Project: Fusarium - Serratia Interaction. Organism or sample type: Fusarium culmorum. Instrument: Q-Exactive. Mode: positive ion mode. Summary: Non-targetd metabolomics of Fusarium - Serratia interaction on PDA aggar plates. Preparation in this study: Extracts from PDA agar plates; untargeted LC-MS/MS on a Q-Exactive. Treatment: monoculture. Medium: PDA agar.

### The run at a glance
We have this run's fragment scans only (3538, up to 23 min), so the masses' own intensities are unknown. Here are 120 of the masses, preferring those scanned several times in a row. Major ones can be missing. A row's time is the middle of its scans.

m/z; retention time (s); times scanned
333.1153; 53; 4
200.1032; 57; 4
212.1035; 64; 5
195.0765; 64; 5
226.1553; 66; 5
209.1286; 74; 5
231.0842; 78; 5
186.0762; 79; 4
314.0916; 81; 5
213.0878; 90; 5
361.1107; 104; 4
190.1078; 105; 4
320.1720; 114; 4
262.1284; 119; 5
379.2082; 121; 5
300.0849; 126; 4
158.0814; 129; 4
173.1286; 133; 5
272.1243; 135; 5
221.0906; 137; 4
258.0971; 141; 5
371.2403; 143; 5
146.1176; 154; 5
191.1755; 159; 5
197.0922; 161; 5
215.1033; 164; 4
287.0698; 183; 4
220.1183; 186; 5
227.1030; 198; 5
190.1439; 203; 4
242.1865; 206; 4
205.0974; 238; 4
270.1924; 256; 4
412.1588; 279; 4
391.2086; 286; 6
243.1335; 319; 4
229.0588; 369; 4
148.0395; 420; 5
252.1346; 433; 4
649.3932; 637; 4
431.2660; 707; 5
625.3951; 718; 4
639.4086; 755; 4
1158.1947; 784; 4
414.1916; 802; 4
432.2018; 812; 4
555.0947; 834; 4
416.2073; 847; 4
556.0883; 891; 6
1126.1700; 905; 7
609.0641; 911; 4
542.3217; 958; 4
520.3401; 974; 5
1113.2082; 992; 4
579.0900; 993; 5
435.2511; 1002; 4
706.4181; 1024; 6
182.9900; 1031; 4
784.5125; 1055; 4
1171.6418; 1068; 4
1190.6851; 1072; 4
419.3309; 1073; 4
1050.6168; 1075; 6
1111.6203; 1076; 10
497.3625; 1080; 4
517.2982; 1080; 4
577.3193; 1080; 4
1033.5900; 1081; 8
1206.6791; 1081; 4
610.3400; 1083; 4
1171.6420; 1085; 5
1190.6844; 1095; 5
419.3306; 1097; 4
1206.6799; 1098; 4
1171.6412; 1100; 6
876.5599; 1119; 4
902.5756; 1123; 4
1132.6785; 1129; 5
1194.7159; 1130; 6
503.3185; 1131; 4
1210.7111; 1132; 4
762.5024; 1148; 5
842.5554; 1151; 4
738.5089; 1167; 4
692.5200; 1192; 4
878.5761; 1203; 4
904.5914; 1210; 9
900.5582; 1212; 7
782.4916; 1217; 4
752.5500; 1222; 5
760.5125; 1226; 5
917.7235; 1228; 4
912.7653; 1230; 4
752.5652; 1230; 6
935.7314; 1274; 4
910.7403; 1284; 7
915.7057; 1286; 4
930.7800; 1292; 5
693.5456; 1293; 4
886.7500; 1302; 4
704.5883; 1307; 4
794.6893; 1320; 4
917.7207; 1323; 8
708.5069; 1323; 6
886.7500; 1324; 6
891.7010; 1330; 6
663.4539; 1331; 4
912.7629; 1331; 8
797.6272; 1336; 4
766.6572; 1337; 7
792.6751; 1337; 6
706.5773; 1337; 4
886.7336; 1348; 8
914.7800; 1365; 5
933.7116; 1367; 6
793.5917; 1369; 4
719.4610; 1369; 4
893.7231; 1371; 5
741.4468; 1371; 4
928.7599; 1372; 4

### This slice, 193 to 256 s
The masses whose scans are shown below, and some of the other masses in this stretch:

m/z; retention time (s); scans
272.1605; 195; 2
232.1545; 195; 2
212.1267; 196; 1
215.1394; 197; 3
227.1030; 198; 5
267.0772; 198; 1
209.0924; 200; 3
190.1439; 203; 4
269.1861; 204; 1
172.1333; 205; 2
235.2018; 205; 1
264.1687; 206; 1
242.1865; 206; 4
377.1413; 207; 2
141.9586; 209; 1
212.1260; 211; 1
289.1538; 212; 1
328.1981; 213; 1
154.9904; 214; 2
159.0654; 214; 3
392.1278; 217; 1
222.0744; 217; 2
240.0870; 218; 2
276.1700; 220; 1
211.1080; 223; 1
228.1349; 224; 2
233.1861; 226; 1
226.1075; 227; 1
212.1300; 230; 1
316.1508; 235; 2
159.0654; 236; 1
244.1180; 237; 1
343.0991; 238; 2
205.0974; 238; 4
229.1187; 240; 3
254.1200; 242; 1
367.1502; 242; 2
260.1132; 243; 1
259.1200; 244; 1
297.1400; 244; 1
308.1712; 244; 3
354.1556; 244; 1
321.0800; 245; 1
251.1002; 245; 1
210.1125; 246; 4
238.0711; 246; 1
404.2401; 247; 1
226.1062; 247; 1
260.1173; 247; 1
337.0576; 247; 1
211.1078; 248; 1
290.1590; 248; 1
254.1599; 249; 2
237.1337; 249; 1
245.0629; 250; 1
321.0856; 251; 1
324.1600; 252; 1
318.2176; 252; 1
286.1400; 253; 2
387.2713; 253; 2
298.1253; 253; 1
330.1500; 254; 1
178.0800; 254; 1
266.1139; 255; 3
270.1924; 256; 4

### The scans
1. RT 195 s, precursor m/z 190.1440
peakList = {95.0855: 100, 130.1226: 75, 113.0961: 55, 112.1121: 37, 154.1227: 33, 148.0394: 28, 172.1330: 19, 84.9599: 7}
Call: Ion C9H20NO3+, likely [M+H]+ of C9H19NO3; structure open.
Peak assignments: 95.0855: C7H11+ | 112.1121: C7H14N+ | 113.0961: C7H13O+ | 130.1226: C7H16NO+ | 154.1227: C9H16NO+ | 172.1330: C9H18NO2+

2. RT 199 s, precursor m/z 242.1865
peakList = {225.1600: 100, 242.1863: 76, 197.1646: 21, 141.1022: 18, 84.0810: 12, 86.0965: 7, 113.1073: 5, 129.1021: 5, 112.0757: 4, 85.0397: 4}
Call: Ion C12H24N3O2+, likely [M+H]+ of C12H23N3O2; structure open.
Peak assignments: 84.0810: C5H10N+ | 85.0397: C3H5N2O+ | 86.0965: C5H12N+ | 112.0757: C6H10NO+ | 113.1073: C6H13N2+ | 129.1021: C6H13N2O+ | 141.1022: C7H13N2O+ | 197.1646: C11H21N2O+ | 225.1600: C12H21N2O2+ | 242.1863: C12H24N3O2+ (precursor)
Ranked candidates for C12H23N3O2 [M+H]+: 3-(4-aminobutyl)-6-(2-methylpropyl)piperazine-2,5-dione, CC(C)CC1NC(=O)C(CCCCN)NC1=O: 0.40 | 3-(4-aminobutyl)-6-[(2S)-butan-2-yl]piperazine-2,5-dione, CCC(C)C1NC(=O)C(CCCCN)NC1=O (in silico): 0.10 | none of these: 0.50

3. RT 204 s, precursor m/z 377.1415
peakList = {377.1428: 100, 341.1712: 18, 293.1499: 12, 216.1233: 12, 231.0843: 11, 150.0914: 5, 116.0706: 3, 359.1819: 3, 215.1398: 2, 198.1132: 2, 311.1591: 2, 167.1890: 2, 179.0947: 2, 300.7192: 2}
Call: Precursor loses C6H10O4 to 231.0843. Low-mass fragments fit 150.0914 C9H12NO+, 116.0706 C5H10NO2+.

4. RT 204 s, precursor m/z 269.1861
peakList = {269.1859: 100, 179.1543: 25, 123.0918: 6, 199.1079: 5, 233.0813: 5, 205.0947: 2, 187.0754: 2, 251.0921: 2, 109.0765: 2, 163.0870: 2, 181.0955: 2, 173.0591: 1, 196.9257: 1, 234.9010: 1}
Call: Formula candidates: C14H25N2O3+, score 0.39. Low-mass fragments fit 123.0918 C7H11N2+, 109.0765 C6H9N2+.

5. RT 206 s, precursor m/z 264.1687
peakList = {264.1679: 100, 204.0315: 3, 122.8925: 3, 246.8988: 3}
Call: Elutes with scan 2, and together they fit one molecule, C12H23N3O2, as [M+H]+ there and [M+Na]+ here. The ion is then C12H23N3NaO2+.

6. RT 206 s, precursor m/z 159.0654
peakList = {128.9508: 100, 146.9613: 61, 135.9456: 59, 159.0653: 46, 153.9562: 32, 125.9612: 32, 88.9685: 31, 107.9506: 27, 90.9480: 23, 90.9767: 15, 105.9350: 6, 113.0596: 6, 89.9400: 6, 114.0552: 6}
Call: Reads as inorganic or metal-containing ion.

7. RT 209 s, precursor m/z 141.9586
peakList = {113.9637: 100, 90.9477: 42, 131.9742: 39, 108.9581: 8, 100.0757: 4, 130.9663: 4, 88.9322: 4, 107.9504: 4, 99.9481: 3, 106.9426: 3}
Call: Reads as inorganic or metal-containing ion.

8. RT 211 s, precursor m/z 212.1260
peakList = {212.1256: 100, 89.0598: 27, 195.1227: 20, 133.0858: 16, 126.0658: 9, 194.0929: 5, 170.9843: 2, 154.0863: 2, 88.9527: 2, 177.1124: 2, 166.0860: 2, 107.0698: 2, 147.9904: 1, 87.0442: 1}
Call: Ion C9H19NNaO3+, likely [M+Na]+ of C9H19NO3; structure open. Another ion of the same compound would help confirm this.
Peak assignments: 87.0442: C4H7O2+ | 89.0598: C4H9O2+ | 107.0698: C4H11O3+ | 133.0858: C6H13O3+ | 212.1256: C9H19NNaO3+ (precursor)

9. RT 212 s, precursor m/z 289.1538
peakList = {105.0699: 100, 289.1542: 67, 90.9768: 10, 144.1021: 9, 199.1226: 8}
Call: Formula candidates: C16H21N2O3+, score 0.34. Low-mass fragments fit 144.1021 C7H14NO2+, 105.0699 C8H9+.

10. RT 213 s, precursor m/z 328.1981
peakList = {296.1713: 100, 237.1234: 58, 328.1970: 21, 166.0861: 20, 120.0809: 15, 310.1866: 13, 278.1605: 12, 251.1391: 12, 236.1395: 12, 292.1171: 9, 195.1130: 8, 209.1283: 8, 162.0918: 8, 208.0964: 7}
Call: Precursor loses H2O to 310.1866, CH4O to 296.1713. Low-mass fragments fit 120.0809 C8H10N+. Commonly read as 120.0809 (phenylalanine immonium), though other structures fit.

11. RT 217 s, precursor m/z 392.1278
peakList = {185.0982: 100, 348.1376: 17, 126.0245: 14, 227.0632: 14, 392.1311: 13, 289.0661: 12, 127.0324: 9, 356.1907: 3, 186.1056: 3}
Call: Formula candidates: C18H22N3O5S+, score 0.83. The first would be C18H21N3O5S as [M+H]+. If C18H22N3O5S+: fragment formulas: 348.1376 C17H22N3O3S+, 227.0632 C13H11N2S+, 127.0324 C5H7N2S+. Precursor loses CO2 to 348.1376.

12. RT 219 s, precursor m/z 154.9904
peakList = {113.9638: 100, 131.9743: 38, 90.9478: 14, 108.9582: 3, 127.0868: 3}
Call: Reads as inorganic or metal-containing ion.

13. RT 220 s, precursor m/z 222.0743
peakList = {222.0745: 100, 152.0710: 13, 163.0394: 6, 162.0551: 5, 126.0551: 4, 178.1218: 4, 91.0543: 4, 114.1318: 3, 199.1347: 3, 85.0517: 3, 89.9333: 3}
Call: Low-mass fragments fit 152.0710 C8H10NO2+, 126.0551 C6H8NO2+, 91.0543 C7H7+. Commonly read as 91.0543 (benzyl or tropylium), though other structures fit.

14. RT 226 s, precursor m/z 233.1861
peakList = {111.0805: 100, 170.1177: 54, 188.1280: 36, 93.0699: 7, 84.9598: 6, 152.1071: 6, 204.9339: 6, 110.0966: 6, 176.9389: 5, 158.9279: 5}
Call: Best ion formula, uncertain: C11H25N2O3+.
Peak assignments: 93.0699: C7H9+ | 110.0966: C7H12N+ | 111.0805: C7H11O+ | 152.1071: C9H14NO+ | 170.1177: C9H16NO2+ | 188.1280: C9H18NO3+

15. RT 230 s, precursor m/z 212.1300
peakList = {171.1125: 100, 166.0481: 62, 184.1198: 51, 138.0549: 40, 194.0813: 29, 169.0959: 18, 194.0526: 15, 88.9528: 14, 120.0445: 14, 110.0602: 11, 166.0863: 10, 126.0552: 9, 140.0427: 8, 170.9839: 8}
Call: Low-mass fragments fit 126.0552 C6H8NO2+, 110.0602 C6H8NO+.

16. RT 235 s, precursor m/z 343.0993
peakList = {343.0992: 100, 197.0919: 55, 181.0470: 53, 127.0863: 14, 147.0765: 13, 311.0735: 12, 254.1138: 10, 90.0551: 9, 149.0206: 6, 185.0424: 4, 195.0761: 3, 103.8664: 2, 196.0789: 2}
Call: Best ion formula, uncertain: C13H20NaO9+. This scan alone may not settle the call.

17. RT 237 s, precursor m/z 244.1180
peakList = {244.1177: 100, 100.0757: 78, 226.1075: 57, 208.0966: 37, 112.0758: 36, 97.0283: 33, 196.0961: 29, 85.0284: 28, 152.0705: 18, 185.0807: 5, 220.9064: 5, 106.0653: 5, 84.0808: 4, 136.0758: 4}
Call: Composition C11H18NO5+; not identified further.
Peak assignments: 84.0808: C5H10N+ | 85.0284: C4H5O2+ | 97.0283: C5H5O2+ | 100.0757: C5H10NO+ | 106.0653: C7H8N+ | 112.0758: C6H10NO+ | 136.0758: C8H10NO+ | 152.0705: C8H10NO2+ | 185.0807: C9H13O4+ | 196.0961: C10H14NO3+ | 208.0966: C11H14NO3+ | 226.1075: C11H16NO4+ | 244.1177: C11H18NO5+ (precursor)

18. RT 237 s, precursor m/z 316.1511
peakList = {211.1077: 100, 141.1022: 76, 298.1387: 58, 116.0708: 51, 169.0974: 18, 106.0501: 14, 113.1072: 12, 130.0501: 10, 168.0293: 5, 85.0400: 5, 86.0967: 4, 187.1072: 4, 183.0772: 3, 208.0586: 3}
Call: Ion C13H22N3O6+, likely [M+H]+ of C13H21N3O6; structure open.
Peak assignments: 85.0400: C3H5N2O+ | 86.0967: C5H12N+ | 106.0501: C3H8NO3+ | 113.1072: C6H13N2+ | 116.0708: C5H10NO2+ | 130.0501: C5H8NO3+ | 141.1022: C7H13N2O+ | 168.0293: C7H6NO4+ | 169.0974: C8H13N2O2+ | 187.1072: C8H15N2O3+ | 211.1077: C10H15N2O3+ | 298.1387: C13H20N3O5+
Ranked candidates for C13H21N3O6 [M+H]+: Trofinetide, CC1(C(=O)NC(CCC(=O)O)C(=O)O)CCCN1C(=O)CN: 0.39 | none of these: 0.61

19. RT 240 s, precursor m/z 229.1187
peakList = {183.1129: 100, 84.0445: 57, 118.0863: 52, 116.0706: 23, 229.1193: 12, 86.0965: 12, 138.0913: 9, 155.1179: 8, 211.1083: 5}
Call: Level 3: C10H16N2O4 | [M+H]+ | Pyroglutamylvaline or isomer | CC(C)C(NC(=O)C1CCC(=O)N1)C(=O)O. Belongs to Carboxylic acids and derivatives.
Peak assignments: 84.0445: C4H6NO+ | 86.0965: C5H12N+ | 116.0706: C5H10NO2+ | 118.0863: C5H12NO2+ | 138.0913: C8H12NO+ | 155.1179: C8H15N2O+ | 183.1129: C9H15N2O2+ | 211.1083: C10H15N2O3+ | 229.1193: C10H17N2O4+ (precursor)

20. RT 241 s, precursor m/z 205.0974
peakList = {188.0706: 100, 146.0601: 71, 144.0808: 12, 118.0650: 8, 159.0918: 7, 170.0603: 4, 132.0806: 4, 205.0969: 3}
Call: Level 2: Tryptophan | C11H12N2O2 | [M+H]+ | NC(Cc1c[nH]c2ccccc12)C(=O)O The isomer O=C(O)CNCc1c[nH]c2ccccc12 fits about as well. Compound class: Organoheterocyclic compounds > Indoles and derivatives.
Peak assignments: 118.0650: C8H8N+ | 132.0806: C9H10N+ | 144.0808: C10H10N+ | 146.0601: C9H8NO+ | 159.0918: C10H11N2+ | 170.0603: C11H8NO+ | 188.0706: C11H10NO2+ | 205.0969: C11H13N2O2+ (precursor)

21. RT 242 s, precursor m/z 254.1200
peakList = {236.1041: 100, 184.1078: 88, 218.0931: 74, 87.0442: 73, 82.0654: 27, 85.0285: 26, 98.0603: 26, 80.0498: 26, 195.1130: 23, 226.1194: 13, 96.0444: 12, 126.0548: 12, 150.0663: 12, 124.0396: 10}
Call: Low-mass fragments fit 124.0396 C6H6NO2+, 98.0603 C5H8NO+, 87.0442 C4H7O2+, 85.0285 C4H5O2+, 82.0654 C5H8N+, 80.0498 C5H6N+.

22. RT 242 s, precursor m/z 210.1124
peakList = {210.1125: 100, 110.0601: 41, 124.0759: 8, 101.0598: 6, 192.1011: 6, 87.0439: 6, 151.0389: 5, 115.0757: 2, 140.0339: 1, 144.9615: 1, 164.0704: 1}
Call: Ion C11H16NO3+, likely [M+H]+ of C11H15NO3; structure open.
Peak assignments: 87.0439: C4H7O2+ | 101.0598: C5H9O2+ | 110.0601: C6H8NO+ | 124.0759: C7H10NO+ | 151.0389: C8H7O3+ | 192.1011: C11H14NO2+ | 210.1125: C11H16NO3+ (precursor)

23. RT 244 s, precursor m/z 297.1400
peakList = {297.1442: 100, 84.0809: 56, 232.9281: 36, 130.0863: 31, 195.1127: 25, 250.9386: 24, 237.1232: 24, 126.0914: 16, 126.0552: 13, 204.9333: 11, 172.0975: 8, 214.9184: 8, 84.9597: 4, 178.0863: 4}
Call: Low-mass fragments fit 126.0914 C7H12NO+, 126.0552 C6H8NO2+, 84.0809 C5H10N+. Commonly read as 84.0809 (lysine or pipecolate immonium), though other structures fit.

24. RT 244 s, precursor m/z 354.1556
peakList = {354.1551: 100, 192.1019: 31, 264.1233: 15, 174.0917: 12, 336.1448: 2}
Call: Ion C17H24NO7+, likely [M+H]+ of C17H23NO7; structure open.
Peak assignments: 174.0917: C11H12NO+ | 192.1019: C11H14NO2+ | 264.1233: C14H18NO4+ | 336.1448: C17H22NO6+ | 354.1551: C17H24NO7+ (precursor)

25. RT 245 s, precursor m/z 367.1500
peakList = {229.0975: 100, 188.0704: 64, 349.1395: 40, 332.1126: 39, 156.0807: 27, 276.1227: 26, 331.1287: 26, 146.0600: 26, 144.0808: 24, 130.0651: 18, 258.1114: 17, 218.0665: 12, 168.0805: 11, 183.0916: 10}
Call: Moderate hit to 1-beta-D-Glucopyranosyl-L-tryptophan, NC(Cc1cn(C2OC(CO)C(O)C(O)C2O)c2ccccc12)C(=O)O; C17H22N2O7 as [M+H]+. The formula is firmer than the structure. Class: Nucleosides, nucleotides, and analogues / Nucleoside and nucleotide analogues.
Peak assignments: 130.0651: C9H8N+ | 144.0808: C10H10N+ | 146.0600: C9H8NO+ | 156.0807: C11H10N+ | 168.0805: C12H10N+ | 183.0916: C12H11N2+ | 188.0704: C11H10NO2+ | 218.0665: C8H12NO6+ | 229.0975: C13H13N2O2+ | 258.1114: C15H16NO3+ | 276.1227: C15H18NO4+ | 332.1126: C17H18NO6+

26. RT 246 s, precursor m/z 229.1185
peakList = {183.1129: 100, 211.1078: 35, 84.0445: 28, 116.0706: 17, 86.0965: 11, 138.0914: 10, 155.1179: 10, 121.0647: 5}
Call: Ion C10H17N2O4+, likely [M+H]+ of C10H16N2O4; structure open. Class: Carboxylic acids and derivatives.
Peak assignments: 84.0445: C4H6NO+ | 86.0965: C5H12N+ | 116.0706: C5H10NO2+ | 121.0647: C8H9O+ | 138.0914: C8H12NO+ | 155.1179: C8H15N2O+ | 183.1129: C9H15N2O2+ | 211.1078: C10H15N2O3+
Ranked candidates for C10H16N2O4 [M+H]+: 3-(3,6-dioxo-5-propan-2-ylpiperazin-2-yl)propanoic acid, CC(C)C1NC(=O)C(CCC(=O)O)NC1=O: 0.07 | Pyroglutamylvaline, CC(C)C(NC(=O)C1CCC(=O)N1)C(=O)O: 0.05 | none of these: 0.88

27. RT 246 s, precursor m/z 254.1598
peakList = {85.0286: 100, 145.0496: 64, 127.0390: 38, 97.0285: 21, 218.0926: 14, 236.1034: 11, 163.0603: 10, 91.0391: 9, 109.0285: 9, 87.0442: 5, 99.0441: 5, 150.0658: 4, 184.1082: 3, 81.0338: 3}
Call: Ion C10H24NO6+, likely [M+NH4]+ of C10H20O6; structure open.
Peak assignments: 85.0286: C4H5O2+ | 87.0442: C4H7O2+ | 91.0391: C3H7O3+ | 97.0285: C5H5O2+ | 99.0441: C5H7O2+ | 109.0285: C6H5O2+ | 127.0390: C6H7O3+
Ranked candidates for C10H20O6 [M+NH4]+: Butyl-a-glucopyranoside, CCCCOC1OC(CO)C(O)C(O)C1O: 0.15 | 2-butan-2-yloxy-6-(hydroxymethyl)oxane-3,4,5-triol, CCC(C)OC1OC(CO)C(O)C(O)C1O: 0.09 | 2-(hydroxymethyl)-6-(2-methylpropoxy)oxane-3,4,5-triol, CC(C)COC1OC(CO)C(O)C(O)C1O: 0.07 | n-butyl-beta-d-fructopyranoside, CCCCOC1(CO)OCC(O)C(O)C1O: 0.03 | none of these: 0.66

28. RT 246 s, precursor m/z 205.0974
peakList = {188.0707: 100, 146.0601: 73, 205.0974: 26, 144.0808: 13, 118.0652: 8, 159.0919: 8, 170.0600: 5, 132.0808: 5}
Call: C11H12N2O2, seen as [M+H]+. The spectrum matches Tryptophan, NC(Cc1c[nH]c2ccccc12)C(=O)O (MSI level 2). The isomer O=C(O)CNCc1c[nH]c2ccccc12 fits about as well. Belongs to Indoles and derivatives.
Peak assignments: 118.0652: C8H8N+ | 132.0808: C9H10N+ | 144.0808: C10H10N+ | 146.0601: C9H8NO+ | 159.0919: C10H11N2+ | 170.0600: C11H8NO+ | 188.0707: C11H10NO2+ | 205.0974: C11H13N2O2+ (precursor)

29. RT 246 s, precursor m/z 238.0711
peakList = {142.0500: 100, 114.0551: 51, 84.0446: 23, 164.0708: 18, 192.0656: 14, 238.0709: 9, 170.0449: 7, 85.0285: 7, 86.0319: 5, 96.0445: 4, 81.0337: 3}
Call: [M+H]+ of C11H11NO5; best candidate, uncertain: O=C(CN1C(=O)CCC1C(=O)O)c1ccco1. Class: Carboxylic acids and derivatives.
Peak assignments: 84.0446: C4H6NO+ | 85.0285: C4H5O2+ | 114.0551: C5H8NO2+ | 142.0500: C6H8NO3+ | 164.0708: C9H10NO2+ | 170.0449: C7H8NO4+ | 192.0656: C10H10NO3+ | 238.0709: C11H12NO5+ (precursor)
Ranked candidates for C11H11NO5 [M+H]+: O=C(CN1C(=O)CCC1C(=O)O)c1ccco1: 0.69 | none of these: 0.31

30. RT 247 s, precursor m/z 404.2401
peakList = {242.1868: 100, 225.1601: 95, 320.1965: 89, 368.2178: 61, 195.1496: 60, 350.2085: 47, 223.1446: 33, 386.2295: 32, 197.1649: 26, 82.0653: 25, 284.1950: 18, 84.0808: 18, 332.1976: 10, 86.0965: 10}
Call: Ion C18H34N3O7+, likely [M+H]+ of C18H33N3O7; structure open. Class: Carboxylic acids and derivatives.
Peak assignments: 82.0653: C5H8N+ | 84.0808: C5H10N+ | 86.0965: C5H12N+ | 195.1496: C11H19N2O+ | 197.1649: C11H21N2O+ | 223.1446: C12H19N2O2+ | 225.1601: C12H21N2O2+ | 242.1868: C12H24N3O2+ | 320.1965: C17H26N3O3+ | 332.1976: C18H26N3O3+ | 350.2085: C18H28N3O4+ | 368.2178: C18H30N3O5+ | 386.2295: C18H32N3O6+

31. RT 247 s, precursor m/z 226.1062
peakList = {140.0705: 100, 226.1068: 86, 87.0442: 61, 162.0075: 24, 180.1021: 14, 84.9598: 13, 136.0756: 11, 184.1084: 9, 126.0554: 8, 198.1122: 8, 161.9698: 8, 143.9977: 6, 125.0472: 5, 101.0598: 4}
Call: Ion C11H16NO4+, likely [M+H]+ of C11H15NO4; structure open.
Peak assignments: 87.0442: C4H7O2+ | 101.0598: C5H9O2+ | 126.0554: C6H8NO2+ | 136.0756: C8H10NO+ | 140.0705: C7H10NO2+ | 180.1021: C10H14NO2+ | 198.1122: C10H16NO3+ | 226.1068: C11H16NO4+ (precursor)

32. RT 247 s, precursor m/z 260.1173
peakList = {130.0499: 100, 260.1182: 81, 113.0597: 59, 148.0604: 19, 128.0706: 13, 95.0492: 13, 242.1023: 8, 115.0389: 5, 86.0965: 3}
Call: Low-mass fragments fit 95.0492 C6H7O+.

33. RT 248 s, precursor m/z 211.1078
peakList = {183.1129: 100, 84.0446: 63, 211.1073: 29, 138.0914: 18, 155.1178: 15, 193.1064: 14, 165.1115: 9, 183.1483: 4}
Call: Composition C10H15N2O3+; not identified further. Class: Carboxylic acids and derivatives.
Peak assignments: 84.0446: C4H6NO+ | 138.0914: C8H12NO+ | 155.1178: C8H15N2O+ | 183.1129: C9H15N2O2+ | 211.1073: C10H15N2O3+ (precursor)

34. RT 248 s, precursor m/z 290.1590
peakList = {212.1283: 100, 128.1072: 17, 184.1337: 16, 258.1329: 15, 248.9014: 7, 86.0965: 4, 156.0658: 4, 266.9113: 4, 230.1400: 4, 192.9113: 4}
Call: Ion C13H24NO6+, likely [M+H]+ of C13H23NO6; structure open. Class: Carboxylic acids and derivatives.
Peak assignments: 86.0965: C5H12N+ | 128.1072: C7H14NO+ | 156.0658: C7H10NO3+ | 184.1337: C10H18NO2+ | 212.1283: C11H18NO3+ | 258.1329: C12H20NO5+

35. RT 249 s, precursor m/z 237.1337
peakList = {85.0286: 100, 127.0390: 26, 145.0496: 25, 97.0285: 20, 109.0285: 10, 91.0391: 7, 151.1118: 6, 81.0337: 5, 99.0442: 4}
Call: Ion C10H21O6+, likely [M+H]+ of C10H20O6; structure open. Class: Organooxygen compounds.
Peak assignments: 81.0337: C5H5O+ | 85.0286: C4H5O2+ | 91.0391: C3H7O3+ | 97.0285: C5H5O2+ | 99.0442: C5H7O2+ | 109.0285: C6H5O2+ | 127.0390: C6H7O3+
Ranked candidates for C10H20O6 [M+H]+: Butyl-a-glucopyranoside, CCCCOC1OC(CO)C(O)C(O)C1O: 0.11 | 2-butan-2-yloxy-6-(hydroxymethyl)oxane-3,4,5-triol, CCC(C)OC1OC(CO)C(O)C(O)C1O: 0.05 | 2-(hydroxymethyl)-6-(2-methylpropoxy)oxane-3,4,5-triol, CC(C)COC1OC(CO)C(O)C(O)C1O: 0.05 | none of these: 0.79

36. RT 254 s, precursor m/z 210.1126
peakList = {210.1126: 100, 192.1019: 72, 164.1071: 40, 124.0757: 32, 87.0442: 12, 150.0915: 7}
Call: Composition C11H16NO3+; not identified further.
Peak assignments: 87.0442: C4H7O2+ | 124.0757: C7H10NO+ | 150.0915: C9H12NO+ | 164.1071: C10H14NO+ | 192.1019: C11H14NO2+ | 210.1126: C11H16NO3+ (precursor)

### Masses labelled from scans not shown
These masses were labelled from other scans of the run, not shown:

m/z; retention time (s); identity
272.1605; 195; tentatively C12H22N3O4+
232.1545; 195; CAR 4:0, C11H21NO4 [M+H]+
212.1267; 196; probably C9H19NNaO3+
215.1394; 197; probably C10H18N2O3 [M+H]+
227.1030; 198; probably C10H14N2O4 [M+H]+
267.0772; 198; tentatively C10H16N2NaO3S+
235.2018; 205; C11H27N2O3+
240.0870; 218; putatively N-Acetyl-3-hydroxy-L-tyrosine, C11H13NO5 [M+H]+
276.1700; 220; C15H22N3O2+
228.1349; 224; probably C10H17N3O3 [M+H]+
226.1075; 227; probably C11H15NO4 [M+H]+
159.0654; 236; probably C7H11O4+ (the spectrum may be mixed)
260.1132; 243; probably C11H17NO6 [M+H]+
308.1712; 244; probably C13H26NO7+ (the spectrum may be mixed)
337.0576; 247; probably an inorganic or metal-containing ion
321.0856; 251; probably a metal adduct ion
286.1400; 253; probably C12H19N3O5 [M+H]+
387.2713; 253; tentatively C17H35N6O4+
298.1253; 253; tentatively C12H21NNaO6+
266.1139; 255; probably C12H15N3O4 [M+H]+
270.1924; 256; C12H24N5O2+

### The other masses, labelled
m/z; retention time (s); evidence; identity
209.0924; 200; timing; probably [M+H-H2O]+ of the molecule that gives 227.1030 (C10H14N2O4)
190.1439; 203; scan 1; probably C9H19NO3 [M+H]+
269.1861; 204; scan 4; not assigned
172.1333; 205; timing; probably [M+H-H2O]+ of the molecule that gives 190.1439 (C9H19NO3)
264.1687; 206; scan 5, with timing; probably [M+Na]+ of the molecule that gives 242.1865 (C12H23N3O2)
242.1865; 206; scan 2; probably C12H23N3O2 [M+H]+
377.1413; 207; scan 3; not assigned
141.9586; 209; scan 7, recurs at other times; probably an inorganic or metal-containing ion (perhaps background, or a peak's tail)
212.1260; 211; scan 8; probably C9H19NO3 [M+Na]+
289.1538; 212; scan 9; not assigned
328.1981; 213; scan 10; not assigned
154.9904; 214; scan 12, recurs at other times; probably an inorganic or metal-containing ion (perhaps background, or a peak's tail)
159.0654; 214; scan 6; probably an inorganic or metal-containing ion
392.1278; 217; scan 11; not assigned
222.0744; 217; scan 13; not assigned
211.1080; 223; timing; probably [M+H-NH3]+ of the molecule that gives 228.1349 (C10H17N3O3)
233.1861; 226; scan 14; tentatively C11H25N2O3+
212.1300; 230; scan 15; not assigned
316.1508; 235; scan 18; probably C13H21N3O6 [M+H]+
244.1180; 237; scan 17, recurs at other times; C11H18NO5+ (perhaps background, or a peak's tail)
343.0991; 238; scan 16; tentatively C13H20NaO9+
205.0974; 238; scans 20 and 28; putatively Tryptophan or an isomer, C11H12N2O2 [M+H]+
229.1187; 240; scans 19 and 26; tentatively Pyroglutamylvaline or an isomer, C10H16N2O4 [M+H]+
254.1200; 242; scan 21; not assigned
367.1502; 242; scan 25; tentatively 1-beta-D-Glucopyranosyl-L-tryptophan or an isomer, C17H22N2O7 [M+H]+
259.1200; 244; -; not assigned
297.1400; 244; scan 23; not assigned
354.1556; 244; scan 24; probably C17H23NO7 [M+H]+
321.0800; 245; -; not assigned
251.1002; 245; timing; probably [M+Na]+ of the molecule that gives 229.1187 (tentatively Pyroglutamylvaline or an isomer)
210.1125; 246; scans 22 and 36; probably C11H15NO3 [M+H]+
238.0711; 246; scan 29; tentatively O=C(CN1C(=O)CCC1C(=O)O)c1ccco1, C11H11NO5 [M+H]+
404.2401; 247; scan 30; probably C18H33N3O7 [M+H]+
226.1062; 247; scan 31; probably C11H15NO4 [M+H]+
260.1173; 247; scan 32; not assigned
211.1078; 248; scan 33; C10H15N2O3+
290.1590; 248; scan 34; probably C13H23NO6 [M+H]+
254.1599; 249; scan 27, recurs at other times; probably C10H20O6 [M+NH4]+ (perhaps background, or a peak's tail)
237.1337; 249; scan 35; probably C10H20O6 [M+H]+
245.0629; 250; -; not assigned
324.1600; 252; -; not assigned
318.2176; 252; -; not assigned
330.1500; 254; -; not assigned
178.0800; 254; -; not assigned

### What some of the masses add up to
- At 198 s, 2 masses probably come from one molecule, C10H14N2O4: 227.1030 [M+H]+ and 209.0924 [M+H-H2O]+.
- At 203 s, 2 masses probably come from one molecule, C9H19NO3: 190.1439 [M+H]+ and 172.1333 [M+H-H2O]+.
- At 206 s, 2 masses probably come from one molecule, C12H23N3O2: 242.1865 [M+H]+ and 264.1687 [M+Na]+.
- At 224 s, 2 masses probably come from one molecule, C10H17N3O3: 228.1349 [M+H]+ and 211.1080 [M+H-NH3]+.
- At 240 s, 2 masses probably come from one molecule, tentatively Pyroglutamylvaline or an isomer (C10H16N2O4): 229.1187 [M+H]+ and 251.1002 [M+Na]+.